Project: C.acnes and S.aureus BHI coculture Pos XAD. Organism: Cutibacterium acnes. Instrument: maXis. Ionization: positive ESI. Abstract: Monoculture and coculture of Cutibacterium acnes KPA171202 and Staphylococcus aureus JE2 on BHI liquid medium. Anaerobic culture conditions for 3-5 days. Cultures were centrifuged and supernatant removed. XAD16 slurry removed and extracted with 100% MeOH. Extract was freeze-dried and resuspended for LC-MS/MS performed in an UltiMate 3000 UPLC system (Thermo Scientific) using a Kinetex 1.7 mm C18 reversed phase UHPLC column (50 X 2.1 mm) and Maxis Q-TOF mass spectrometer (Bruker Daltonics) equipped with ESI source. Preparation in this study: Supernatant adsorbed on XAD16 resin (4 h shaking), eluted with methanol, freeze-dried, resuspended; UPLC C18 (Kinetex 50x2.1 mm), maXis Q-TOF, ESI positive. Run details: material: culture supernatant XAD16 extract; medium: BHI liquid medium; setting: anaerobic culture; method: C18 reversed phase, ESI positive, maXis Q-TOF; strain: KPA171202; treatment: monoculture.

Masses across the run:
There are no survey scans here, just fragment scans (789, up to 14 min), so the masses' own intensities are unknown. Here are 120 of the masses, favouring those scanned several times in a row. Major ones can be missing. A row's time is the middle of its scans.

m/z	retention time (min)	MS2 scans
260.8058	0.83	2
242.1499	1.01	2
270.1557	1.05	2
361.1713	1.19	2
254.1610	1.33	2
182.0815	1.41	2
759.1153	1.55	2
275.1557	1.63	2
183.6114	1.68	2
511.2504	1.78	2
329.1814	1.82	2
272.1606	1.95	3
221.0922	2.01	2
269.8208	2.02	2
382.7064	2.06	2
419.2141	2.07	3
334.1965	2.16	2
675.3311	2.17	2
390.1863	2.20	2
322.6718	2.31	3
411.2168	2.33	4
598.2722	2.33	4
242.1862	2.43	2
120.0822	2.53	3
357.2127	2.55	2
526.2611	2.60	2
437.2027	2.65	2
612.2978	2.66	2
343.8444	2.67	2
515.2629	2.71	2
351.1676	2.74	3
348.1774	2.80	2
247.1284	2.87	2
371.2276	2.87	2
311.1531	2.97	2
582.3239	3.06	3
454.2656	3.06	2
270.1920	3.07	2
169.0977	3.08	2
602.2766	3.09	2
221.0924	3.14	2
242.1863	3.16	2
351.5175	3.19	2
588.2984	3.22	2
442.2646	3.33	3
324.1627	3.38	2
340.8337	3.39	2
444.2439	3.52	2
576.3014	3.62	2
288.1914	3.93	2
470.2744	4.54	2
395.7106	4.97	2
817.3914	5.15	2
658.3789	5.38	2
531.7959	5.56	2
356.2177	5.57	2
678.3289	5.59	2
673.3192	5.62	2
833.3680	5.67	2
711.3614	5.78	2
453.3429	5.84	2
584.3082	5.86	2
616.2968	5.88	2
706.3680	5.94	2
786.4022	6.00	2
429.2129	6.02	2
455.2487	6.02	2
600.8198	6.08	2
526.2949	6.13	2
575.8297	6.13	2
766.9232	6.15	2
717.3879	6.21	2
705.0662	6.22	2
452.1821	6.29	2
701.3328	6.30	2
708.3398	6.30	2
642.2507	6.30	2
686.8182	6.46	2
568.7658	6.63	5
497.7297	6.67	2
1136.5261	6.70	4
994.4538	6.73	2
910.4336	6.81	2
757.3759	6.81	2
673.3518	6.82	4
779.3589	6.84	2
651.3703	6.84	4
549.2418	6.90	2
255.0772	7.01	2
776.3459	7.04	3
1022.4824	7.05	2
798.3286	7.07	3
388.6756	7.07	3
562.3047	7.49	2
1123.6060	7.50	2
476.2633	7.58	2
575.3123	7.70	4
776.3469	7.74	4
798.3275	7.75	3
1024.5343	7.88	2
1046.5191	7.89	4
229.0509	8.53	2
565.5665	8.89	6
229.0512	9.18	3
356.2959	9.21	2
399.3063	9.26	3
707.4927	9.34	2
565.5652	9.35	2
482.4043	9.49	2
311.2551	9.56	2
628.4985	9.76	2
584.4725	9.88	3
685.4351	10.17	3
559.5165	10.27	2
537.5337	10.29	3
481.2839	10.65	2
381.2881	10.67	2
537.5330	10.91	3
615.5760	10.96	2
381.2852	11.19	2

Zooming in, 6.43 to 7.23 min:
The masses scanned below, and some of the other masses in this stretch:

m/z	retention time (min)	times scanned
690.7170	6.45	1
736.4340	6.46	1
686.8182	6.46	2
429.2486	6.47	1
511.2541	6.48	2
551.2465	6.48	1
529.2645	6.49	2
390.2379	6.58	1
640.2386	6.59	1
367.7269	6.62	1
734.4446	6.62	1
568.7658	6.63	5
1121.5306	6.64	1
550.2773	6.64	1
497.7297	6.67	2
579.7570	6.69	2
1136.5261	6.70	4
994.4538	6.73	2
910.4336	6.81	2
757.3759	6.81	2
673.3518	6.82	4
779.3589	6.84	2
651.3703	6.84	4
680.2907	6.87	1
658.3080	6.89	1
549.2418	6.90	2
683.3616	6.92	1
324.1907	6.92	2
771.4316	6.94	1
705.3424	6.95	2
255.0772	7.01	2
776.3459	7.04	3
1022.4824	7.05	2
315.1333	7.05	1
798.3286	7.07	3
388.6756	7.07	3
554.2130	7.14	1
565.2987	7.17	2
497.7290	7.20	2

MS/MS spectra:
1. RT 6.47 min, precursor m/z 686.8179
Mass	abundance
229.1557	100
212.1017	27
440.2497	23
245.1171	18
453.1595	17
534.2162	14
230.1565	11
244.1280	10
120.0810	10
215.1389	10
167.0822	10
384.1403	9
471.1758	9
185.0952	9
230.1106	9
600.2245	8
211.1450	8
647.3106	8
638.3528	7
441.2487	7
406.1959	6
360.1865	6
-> Fragments with one fitting formula: 120.0810 C8H10N+.

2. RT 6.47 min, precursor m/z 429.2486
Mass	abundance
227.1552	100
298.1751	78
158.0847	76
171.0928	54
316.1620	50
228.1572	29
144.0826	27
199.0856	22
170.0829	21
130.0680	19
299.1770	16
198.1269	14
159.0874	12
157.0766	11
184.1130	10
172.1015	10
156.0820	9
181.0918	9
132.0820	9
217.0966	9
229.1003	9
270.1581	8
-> Ion formula probably C23H33N4O4+. A better scan would help confirm this.

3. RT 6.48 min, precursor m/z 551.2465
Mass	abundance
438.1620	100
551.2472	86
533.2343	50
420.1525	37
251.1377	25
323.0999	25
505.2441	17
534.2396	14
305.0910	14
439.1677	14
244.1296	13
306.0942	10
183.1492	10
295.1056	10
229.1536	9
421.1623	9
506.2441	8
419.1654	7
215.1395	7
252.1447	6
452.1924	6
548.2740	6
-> Candidate ion formulas, none certain: C30H33F2N4O4+ 0.27; C27H34F3N4O5+ 0.11. Neutral losses: H2O to 533.2343.

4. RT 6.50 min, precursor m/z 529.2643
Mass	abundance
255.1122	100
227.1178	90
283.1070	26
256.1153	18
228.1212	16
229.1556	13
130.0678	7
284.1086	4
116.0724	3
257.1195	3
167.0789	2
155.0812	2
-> Ion formula probably C27H37N4O7+. Another ion of the same compound would help confirm this.

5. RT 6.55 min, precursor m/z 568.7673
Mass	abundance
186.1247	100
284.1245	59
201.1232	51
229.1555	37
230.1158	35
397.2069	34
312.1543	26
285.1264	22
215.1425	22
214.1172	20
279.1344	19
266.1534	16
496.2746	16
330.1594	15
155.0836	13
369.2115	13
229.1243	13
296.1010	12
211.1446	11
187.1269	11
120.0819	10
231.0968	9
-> Unknown.

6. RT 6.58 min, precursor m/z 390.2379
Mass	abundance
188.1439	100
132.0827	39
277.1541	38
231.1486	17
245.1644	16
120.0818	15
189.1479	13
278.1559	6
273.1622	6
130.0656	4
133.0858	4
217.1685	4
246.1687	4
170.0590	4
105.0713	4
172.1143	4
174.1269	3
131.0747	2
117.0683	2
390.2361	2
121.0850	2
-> Ion formula probably C21H32N3O4+.

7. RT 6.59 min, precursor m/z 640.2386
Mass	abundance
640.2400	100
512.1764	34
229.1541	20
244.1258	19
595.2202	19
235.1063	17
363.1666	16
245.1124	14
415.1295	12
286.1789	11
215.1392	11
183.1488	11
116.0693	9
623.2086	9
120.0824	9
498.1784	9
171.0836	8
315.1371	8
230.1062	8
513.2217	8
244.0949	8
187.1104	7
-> Fragments with one fitting formula: 116.0693 C5H10NO2+.

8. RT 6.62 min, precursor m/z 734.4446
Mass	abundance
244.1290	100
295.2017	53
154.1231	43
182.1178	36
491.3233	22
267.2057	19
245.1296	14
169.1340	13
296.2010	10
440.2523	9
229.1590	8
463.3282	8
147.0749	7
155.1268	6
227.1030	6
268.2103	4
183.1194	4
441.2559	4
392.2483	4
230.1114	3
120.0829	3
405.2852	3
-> C36H60N7O9+; most likely C36H59N7O9 as [M+H]+. No structure assigned.

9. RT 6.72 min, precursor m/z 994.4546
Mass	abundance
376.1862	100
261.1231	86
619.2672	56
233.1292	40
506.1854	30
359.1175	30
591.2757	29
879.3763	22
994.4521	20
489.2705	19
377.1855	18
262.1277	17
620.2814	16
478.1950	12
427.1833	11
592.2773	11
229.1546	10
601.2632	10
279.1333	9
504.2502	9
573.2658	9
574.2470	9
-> Ion formula probably C47H64N9O15+.

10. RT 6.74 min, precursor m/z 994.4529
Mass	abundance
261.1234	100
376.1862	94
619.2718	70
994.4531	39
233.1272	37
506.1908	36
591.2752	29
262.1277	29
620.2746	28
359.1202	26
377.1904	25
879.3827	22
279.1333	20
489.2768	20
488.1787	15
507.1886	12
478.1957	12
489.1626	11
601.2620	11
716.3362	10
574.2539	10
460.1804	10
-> Ion formula probably C47H64N9O15+.

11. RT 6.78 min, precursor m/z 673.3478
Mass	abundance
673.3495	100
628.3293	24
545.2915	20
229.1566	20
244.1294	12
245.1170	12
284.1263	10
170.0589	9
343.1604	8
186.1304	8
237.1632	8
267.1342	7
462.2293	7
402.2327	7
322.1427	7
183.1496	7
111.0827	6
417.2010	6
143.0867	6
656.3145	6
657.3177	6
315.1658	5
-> C31H50N6NaO9+; most likely C31H50N6O9 as [M+Na]+. No structure assigned. A better scan would help confirm this.

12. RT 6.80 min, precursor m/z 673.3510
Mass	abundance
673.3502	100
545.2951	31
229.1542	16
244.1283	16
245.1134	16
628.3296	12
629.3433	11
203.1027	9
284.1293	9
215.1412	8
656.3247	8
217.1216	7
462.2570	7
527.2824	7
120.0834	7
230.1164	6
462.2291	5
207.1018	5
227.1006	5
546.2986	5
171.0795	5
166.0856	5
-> C31H50N6NaO9+; most likely C31H50N6O9 as [M+Na]+. No structure assigned. A better scan would help confirm this.

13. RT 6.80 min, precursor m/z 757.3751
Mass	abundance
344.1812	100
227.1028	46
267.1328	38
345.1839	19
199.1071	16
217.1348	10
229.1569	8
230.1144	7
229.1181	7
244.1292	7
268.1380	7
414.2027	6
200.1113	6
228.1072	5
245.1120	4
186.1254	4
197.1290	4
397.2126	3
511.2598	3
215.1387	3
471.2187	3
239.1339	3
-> Ion formula probably C37H53N6O11+.

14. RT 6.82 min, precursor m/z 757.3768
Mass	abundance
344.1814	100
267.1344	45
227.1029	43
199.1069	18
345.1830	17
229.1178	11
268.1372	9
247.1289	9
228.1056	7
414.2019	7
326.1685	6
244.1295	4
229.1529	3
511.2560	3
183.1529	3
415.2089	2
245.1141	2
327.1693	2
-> Ion formula probably C37H53N6O11+.

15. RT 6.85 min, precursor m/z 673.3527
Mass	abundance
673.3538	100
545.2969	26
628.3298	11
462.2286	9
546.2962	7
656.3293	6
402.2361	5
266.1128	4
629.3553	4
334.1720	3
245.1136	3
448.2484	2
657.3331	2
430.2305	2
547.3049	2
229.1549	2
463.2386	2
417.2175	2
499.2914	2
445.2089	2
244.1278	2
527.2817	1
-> C31H50N6NaO9+; most likely C31H50N6O9 as [M+Na]+. No structure assigned.

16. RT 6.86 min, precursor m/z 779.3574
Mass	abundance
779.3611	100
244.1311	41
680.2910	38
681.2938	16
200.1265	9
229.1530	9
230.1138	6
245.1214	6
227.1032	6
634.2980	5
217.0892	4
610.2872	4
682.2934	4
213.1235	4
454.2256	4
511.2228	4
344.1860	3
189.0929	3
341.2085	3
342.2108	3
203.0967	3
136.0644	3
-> Ion formula probably C37H52N6NaO11+. Another ion of the same compound would help confirm this.

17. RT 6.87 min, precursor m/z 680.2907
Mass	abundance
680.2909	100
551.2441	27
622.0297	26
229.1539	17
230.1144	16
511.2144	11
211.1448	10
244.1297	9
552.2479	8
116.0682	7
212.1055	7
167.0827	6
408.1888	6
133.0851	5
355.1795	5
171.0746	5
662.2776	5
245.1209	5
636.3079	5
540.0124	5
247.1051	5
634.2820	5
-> Neutral losses: H2O to 662.2776, CH2O2 to 634.2820.

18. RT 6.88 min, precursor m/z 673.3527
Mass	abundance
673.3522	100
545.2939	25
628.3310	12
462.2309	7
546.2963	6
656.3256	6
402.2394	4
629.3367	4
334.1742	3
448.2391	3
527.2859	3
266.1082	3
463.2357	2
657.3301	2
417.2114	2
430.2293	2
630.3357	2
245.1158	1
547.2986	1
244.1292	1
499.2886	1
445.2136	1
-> C31H50N6NaO9+; most likely C31H50N6O9 as [M+Na]+. No structure assigned.

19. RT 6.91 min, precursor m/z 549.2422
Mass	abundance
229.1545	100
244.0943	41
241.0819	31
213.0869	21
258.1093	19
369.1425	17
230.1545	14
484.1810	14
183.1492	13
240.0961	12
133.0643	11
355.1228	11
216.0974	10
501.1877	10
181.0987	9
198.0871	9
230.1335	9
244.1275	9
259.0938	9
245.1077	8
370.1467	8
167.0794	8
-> Not annotated.

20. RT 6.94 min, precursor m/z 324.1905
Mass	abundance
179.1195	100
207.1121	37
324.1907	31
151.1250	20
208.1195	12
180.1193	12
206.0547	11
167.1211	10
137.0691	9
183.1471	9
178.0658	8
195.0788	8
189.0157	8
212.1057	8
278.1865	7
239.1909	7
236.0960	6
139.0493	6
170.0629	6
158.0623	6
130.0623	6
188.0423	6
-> Composition C16H26N3O4+; not identified further. A better scan would help confirm this.

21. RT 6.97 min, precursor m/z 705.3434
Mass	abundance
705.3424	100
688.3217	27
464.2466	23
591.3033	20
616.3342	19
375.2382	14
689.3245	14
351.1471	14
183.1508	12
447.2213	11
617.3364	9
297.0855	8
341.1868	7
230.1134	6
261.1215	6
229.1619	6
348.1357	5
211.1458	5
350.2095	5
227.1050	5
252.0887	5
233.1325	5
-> No confident match or formula.

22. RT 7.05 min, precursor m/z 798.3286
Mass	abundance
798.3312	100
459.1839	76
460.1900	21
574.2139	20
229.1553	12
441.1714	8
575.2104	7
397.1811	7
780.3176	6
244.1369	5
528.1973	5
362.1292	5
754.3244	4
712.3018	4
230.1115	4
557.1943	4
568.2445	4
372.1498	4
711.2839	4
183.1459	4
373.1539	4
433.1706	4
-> C35H49N7NaO13+; most likely C35H49N7O13 as [M+Na]+. No structure assigned. Another ion of the same compound would help confirm this.

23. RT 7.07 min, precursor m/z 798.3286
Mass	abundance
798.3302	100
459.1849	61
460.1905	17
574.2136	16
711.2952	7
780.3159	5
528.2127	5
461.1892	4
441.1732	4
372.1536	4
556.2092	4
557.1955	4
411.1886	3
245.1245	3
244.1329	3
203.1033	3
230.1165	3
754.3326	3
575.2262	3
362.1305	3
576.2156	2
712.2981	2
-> C35H49N7NaO13+; most likely C35H49N7O13 as [M+Na]+. No structure assigned. Another ion of the same compound would help confirm this.

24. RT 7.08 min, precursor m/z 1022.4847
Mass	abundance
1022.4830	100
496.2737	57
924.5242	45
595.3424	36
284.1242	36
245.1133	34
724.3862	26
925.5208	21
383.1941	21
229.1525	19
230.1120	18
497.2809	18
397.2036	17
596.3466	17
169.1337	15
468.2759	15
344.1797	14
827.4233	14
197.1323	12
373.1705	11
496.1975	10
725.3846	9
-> Fragments with one fitting formula: 169.1337 C9H17N2O+.

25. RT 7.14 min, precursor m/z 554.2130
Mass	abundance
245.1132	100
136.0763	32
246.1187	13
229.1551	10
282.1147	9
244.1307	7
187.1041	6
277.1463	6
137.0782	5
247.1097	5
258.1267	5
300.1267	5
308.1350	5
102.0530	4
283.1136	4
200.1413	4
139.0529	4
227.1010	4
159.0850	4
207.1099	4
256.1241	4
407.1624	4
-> Ion formula probably C28H32N3O9+. A better scan would help confirm this.

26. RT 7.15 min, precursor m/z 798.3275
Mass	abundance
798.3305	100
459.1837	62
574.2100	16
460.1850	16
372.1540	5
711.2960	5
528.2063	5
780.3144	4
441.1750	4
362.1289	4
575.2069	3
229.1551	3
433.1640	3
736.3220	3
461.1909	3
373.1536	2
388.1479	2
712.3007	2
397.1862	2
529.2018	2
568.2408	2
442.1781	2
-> Ion formula probably C35H49N7NaO13+. Another ion of the same compound would help confirm this.

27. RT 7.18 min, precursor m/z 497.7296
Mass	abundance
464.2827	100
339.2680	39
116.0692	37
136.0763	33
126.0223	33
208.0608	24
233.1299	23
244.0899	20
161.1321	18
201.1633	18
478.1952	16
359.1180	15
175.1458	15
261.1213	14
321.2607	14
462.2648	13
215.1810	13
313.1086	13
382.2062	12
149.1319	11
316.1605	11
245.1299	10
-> Fragments with one fitting formula: 161.1321 C12H17+, 149.1319 C11H17+, 136.0763 C8H10NO+.

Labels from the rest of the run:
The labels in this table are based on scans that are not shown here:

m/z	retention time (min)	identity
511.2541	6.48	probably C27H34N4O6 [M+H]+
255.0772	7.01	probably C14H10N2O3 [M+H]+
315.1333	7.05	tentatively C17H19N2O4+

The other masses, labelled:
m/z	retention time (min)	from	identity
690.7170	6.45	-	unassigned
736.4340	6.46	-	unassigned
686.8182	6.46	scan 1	unassigned
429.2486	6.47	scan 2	tentatively C23H33N4O4+
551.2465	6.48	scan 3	unassigned
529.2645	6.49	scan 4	tentatively C27H37N4O7+
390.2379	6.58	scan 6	tentatively C21H32N3O4+
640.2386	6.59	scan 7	unassigned
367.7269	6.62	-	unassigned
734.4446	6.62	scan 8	probably C36H59N7O9 [M+H]+
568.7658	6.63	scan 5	unassigned
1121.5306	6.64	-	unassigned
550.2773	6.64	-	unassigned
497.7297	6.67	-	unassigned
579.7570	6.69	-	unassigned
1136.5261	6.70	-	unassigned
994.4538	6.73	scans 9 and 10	tentatively C47H64N9O15+
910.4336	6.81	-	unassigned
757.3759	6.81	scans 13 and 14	tentatively C37H53N6O11+
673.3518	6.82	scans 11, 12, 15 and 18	probably C31H50N6O9 [M+Na]+
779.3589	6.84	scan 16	tentatively C37H52N6NaO11+
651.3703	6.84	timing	probably [M+H]+ of the molecule that gives 673.3518 (C31H50N6O9)
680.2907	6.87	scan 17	unassigned
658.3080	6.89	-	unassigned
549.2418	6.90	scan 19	unassigned
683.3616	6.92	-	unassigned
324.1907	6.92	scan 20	probably C16H26N3O4+
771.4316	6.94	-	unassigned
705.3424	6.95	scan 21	unassigned
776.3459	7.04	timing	probably [M+H]+ of the molecule that gives 798.3286 (C35H49N7O13)
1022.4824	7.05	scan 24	unassigned
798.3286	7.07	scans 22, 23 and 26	probably C35H49N7O13 [M+Na]+
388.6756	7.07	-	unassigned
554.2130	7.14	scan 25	tentatively C28H32N3O9+
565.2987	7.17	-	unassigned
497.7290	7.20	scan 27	unassigned

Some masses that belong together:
- At 6.82 min, 2 masses probably come from one molecule, C31H50N6O9: 673.3518 [M+Na]+ and 651.3703 [M+H]+.
- At 7.07 min, 2 masses probably come from one molecule, C35H49N7O13: 798.3286 [M+Na]+ and 776.3459 [M+H]+.